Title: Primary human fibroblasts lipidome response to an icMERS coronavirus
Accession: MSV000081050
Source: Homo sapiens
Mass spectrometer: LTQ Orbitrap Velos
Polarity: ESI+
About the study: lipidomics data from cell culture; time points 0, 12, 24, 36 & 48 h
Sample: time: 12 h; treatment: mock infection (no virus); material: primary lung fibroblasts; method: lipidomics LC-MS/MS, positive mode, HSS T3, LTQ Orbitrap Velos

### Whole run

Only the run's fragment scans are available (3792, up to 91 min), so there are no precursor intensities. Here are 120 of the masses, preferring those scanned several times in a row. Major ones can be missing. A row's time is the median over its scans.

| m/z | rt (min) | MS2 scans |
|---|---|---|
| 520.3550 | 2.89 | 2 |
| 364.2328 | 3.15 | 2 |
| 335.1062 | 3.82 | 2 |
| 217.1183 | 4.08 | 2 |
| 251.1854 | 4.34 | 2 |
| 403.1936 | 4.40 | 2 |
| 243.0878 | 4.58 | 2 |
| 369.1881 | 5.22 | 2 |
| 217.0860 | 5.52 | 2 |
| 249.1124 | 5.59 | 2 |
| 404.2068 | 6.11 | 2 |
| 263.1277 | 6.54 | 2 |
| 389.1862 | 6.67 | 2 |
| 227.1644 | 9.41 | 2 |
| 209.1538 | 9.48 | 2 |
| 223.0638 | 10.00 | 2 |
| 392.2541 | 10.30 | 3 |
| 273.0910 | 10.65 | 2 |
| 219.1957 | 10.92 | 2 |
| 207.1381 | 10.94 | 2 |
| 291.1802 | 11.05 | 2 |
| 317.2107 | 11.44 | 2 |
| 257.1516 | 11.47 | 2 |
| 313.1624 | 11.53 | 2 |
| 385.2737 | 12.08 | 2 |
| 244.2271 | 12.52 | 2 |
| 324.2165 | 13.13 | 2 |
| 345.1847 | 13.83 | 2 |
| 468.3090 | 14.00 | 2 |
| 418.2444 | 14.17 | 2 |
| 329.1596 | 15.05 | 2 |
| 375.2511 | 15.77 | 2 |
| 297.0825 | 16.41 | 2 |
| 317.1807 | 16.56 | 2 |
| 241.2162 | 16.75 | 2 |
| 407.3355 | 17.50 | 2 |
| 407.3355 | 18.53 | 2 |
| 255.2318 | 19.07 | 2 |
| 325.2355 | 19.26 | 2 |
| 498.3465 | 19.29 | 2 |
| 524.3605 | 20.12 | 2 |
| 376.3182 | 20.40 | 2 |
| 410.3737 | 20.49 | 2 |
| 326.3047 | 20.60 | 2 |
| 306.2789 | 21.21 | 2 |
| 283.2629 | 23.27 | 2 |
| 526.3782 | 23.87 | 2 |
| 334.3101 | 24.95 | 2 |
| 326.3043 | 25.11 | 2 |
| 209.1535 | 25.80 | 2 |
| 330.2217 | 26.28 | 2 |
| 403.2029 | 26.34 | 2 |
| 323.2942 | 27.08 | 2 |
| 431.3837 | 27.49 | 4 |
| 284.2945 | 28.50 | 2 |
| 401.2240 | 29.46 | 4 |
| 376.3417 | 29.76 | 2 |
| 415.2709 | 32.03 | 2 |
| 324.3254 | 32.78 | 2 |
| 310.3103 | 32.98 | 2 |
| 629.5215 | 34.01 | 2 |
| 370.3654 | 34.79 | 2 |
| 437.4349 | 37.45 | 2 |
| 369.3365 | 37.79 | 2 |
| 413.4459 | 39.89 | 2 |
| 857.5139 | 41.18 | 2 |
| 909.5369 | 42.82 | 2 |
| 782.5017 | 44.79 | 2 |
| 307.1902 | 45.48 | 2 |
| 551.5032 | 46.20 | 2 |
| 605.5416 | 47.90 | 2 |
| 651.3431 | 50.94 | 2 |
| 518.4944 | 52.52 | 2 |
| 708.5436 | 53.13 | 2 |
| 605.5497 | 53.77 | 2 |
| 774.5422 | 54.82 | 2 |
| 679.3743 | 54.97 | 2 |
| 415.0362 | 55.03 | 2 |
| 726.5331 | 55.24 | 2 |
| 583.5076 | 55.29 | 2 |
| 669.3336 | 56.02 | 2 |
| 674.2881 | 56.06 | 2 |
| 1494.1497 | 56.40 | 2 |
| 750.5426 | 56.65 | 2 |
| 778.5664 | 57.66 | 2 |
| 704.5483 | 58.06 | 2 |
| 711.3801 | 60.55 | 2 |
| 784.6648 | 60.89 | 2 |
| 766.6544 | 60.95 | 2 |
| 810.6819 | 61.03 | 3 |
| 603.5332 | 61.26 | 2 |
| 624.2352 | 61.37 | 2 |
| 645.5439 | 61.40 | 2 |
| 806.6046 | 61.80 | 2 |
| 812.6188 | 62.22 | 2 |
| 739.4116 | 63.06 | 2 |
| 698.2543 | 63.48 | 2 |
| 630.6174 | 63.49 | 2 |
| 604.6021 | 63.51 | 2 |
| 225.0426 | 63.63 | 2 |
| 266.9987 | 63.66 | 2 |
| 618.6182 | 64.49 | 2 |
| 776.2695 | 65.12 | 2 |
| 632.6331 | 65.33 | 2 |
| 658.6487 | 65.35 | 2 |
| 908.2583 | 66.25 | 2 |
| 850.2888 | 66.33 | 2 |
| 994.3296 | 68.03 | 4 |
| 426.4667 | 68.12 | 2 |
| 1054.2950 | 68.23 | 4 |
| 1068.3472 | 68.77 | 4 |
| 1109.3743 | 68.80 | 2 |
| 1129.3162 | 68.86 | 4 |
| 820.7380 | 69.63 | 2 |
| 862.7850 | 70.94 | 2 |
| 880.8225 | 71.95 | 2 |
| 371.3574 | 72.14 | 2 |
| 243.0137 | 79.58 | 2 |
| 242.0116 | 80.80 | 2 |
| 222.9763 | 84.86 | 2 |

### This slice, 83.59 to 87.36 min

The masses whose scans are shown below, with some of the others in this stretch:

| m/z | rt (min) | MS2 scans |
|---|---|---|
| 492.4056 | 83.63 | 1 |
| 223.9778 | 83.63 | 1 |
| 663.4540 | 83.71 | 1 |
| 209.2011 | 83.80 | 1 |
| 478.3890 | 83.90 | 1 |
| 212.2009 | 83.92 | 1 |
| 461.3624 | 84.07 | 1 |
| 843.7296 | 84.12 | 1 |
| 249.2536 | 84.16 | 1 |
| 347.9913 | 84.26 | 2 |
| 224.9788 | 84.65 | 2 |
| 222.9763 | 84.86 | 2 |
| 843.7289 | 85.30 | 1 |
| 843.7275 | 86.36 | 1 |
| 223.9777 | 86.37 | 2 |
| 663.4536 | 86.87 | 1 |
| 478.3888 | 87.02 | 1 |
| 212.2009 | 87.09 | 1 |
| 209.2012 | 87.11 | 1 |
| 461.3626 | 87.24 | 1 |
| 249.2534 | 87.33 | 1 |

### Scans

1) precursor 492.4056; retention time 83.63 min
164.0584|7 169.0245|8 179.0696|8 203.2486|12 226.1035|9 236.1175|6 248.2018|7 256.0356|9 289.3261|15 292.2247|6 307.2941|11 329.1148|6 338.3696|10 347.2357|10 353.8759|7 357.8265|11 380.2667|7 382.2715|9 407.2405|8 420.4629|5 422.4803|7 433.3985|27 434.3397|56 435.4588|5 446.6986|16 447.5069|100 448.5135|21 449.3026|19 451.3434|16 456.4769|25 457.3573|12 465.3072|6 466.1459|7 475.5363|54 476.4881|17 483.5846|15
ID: Precursor loses C8H13NO5 to 289.3261. Small ions: 169.0245 C6H5N2O4+.

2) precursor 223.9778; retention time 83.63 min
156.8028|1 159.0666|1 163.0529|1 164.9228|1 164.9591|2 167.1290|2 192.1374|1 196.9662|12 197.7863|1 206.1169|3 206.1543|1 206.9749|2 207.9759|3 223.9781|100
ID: Likely inorganic or metal-containing ion. Estimated probability 0.80.

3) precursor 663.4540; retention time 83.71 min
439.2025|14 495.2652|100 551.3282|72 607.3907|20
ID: [M+H]+ of C42H63O4P, probably Tris(2,4-di-tert-butylphenyl)phosphate, CC(C)(C)c1ccc(OP(=O)(Oc2ccc(C(C)(C)C)cc2C(C)(C)C)Oc2ccc(C(C)(C)C)cc2C(C)(C)C)c(C(C)(C)C)c1. Estimated probability 0.80. Likely class: Organic phosphoric acids and derivatives.
Chance of each structure for C42H63O4P [M+H]+: 0.80 Tris(2,4-di-tert-butylphenyl)phosphate, CC(C)(C)c1ccc(OP(=O)(Oc2ccc(C(C)(C)C)cc2C(C)(C)C)Oc2ccc(C(C)(C)C)cc2C(C)(C)C)c(C(C)(C)C)c1; 0.04 tris(3,5-ditert-butylphenyl) phosphate, CC(C)(C)c1cc(OP(=O)(Oc2cc(C(C)(C)C)cc(C(C)(C)C)c2)Oc2cc(C(C)(C)C)cc(C(C)(C)C)c2)cc(C(C)(C)C)c1; 0.16 none of these
Annotated peaks: 607.3907 C38H56O4P+; 551.3282 C34H48O4P+; 495.2652 C30H40O4P+; 439.2025 C26H32O4P+

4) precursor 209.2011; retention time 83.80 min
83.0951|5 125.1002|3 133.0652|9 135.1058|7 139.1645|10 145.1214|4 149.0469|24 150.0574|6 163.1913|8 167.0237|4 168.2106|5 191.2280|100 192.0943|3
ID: Composition C13H25N2+; not identified further. This scan alone may not settle the call. Much of the strong signal is not assigned to this ion.

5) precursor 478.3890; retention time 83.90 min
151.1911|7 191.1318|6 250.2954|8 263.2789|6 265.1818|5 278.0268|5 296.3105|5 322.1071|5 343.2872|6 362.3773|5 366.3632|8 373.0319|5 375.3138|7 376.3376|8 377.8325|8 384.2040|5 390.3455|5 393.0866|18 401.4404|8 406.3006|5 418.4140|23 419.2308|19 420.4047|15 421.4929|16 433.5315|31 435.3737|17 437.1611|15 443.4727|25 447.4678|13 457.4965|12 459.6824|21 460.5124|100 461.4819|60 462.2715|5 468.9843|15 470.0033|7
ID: Tentative composition C29H52NO4+. Much of the strong signal is not assigned to this ion.

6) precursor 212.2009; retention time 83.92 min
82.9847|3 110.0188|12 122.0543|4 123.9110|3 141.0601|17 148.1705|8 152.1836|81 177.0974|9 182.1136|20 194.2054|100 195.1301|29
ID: Tentative composition C13H26NO+. Much of the strong signal is not assigned to this ion.

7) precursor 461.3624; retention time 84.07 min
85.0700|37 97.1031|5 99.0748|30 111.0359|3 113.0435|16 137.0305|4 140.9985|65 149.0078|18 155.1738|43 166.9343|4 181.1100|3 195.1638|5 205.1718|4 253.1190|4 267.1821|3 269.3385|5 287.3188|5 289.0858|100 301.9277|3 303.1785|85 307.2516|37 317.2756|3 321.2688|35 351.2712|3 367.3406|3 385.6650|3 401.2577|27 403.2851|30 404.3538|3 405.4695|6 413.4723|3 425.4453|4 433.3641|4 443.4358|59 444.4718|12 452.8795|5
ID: Composition C29H49O4+; not identified further. This scan alone may not settle the call. Much of the strong signal is not assigned to this ion.

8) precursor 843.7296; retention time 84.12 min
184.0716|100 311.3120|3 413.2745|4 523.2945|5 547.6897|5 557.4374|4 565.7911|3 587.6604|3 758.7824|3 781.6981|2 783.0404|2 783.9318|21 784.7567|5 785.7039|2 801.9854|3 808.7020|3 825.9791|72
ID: Tentative composition C49H100N2O6P+.

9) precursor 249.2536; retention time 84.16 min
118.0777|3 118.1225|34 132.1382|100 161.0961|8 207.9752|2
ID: Small ions: 132.1382 C7H18NO+, 118.1225 C6H16NO+.

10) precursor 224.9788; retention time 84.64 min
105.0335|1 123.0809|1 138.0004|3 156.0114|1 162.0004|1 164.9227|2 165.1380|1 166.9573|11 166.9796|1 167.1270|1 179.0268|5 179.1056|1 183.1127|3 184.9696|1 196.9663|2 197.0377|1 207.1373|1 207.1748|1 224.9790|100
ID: Not annotated.

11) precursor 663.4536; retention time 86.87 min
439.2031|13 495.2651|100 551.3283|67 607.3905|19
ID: [M+H]+ of C42H63O4P, probably Tris(2,4-di-tert-butylphenyl)phosphate, CC(C)(C)c1ccc(OP(=O)(Oc2ccc(C(C)(C)C)cc2C(C)(C)C)Oc2ccc(C(C)(C)C)cc2C(C)(C)C)c(C(C)(C)C)c1. Estimated probability 0.80. Likely class: Organic phosphoric acids and derivatives.
Chance of each structure for C42H63O4P [M+H]+: 0.80 Tris(2,4-di-tert-butylphenyl)phosphate, CC(C)(C)c1ccc(OP(=O)(Oc2ccc(C(C)(C)C)cc2C(C)(C)C)Oc2ccc(C(C)(C)C)cc2C(C)(C)C)c(C(C)(C)C)c1; 0.04 tris(3,5-ditert-butylphenyl) phosphate, CC(C)(C)c1cc(OP(=O)(Oc2cc(C(C)(C)C)cc(C(C)(C)C)c2)Oc2cc(C(C)(C)C)cc(C(C)(C)C)c2)cc(C(C)(C)C)c1; 0.16 none of these
Annotated peaks: 607.3905 C38H56O4P+; 551.3283 C34H48O4P+; 495.2651 C30H40O4P+; 439.2031 C26H32O4P+

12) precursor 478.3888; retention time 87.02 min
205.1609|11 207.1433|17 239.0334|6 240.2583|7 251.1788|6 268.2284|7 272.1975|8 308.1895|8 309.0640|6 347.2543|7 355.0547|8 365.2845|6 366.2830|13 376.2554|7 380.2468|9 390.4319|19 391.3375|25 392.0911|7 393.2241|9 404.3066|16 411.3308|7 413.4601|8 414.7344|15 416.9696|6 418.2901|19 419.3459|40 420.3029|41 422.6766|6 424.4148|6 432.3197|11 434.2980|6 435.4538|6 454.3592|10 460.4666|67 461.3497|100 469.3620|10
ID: Tentative composition C29H52NO4+. Much of the strong signal is not assigned to this ion.

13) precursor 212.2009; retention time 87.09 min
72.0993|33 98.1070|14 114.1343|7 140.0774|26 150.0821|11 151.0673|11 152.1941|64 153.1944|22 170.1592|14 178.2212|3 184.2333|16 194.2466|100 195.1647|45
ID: Tentative composition C13H26NO+. Much of the strong signal is not assigned to this ion.

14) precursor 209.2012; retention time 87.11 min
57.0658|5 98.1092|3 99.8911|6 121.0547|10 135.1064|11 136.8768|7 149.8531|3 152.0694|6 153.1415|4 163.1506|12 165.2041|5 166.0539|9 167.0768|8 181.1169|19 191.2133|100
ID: Composition C13H25N2+; not identified further. This scan alone may not settle the call. Much of the strong signal is not assigned to this ion.

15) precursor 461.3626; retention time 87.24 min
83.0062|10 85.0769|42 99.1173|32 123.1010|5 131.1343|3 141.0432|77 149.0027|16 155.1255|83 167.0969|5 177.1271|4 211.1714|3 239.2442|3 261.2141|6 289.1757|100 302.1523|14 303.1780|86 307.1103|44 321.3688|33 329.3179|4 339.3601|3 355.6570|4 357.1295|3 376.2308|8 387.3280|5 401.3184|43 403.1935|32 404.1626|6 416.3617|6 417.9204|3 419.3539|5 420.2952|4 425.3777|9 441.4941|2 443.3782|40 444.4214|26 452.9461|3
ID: Tentative composition C29H49O4+. This scan alone may not settle the call. Much of the strong signal is not assigned to this ion.

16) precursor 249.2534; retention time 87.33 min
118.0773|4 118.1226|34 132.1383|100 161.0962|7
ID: Small ions: 132.1383 C7H18NO+, 118.1226 C6H16NO+.

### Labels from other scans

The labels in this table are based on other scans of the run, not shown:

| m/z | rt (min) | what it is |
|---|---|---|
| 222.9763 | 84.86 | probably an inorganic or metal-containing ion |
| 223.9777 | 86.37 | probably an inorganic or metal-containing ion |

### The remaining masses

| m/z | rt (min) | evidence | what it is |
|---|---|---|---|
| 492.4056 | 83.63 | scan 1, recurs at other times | unknown (perhaps background, or a peak's tail) |
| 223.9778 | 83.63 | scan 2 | probably an inorganic or metal-containing ion |
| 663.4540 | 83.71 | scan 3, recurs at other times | likely Tris(2,4-di-tert-butylphenyl)phosphate, C42H63O4P [M+H]+, usually a lab contaminant (perhaps background, or a peak's tail) |
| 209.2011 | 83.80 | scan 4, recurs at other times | probably C13H25N2+ (the spectrum may be mixed) (perhaps background, or a peak's tail) |
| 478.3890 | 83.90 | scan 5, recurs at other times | tentatively C29H52NO4+ (the spectrum may be mixed) (perhaps background, or a peak's tail) |
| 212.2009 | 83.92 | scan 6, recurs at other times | tentatively C13H26NO+ (the spectrum may be mixed) (perhaps background, or a peak's tail) |
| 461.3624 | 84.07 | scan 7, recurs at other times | probably C29H49O4+ (the spectrum may be mixed) (perhaps background, or a peak's tail) |
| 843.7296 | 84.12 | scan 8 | tentatively C49H100N2O6P+ |
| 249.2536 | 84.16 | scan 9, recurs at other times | unknown (perhaps background, or a peak's tail) |
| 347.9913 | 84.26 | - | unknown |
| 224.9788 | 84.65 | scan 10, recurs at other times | unknown (perhaps background, or a peak's tail) |
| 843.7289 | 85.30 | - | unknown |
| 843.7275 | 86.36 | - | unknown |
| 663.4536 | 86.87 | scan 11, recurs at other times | likely Tris(2,4-di-tert-butylphenyl)phosphate, C42H63O4P [M+H]+, usually a lab contaminant (perhaps background, or a peak's tail) |
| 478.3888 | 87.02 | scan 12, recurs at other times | tentatively C29H52NO4+ (the spectrum may be mixed) (perhaps background, or a peak's tail) |
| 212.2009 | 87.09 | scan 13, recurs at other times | tentatively C13H26NO+ (the spectrum may be mixed) (perhaps background, or a peak's tail) |
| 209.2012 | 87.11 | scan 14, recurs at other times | probably C13H25N2+ (the spectrum may be mixed) (perhaps background, or a peak's tail) |
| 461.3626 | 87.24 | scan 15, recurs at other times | tentatively C29H49O4+ (the spectrum may be mixed) (perhaps background, or a peak's tail) |
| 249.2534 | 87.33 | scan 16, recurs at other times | unknown (perhaps background, or a peak's tail) |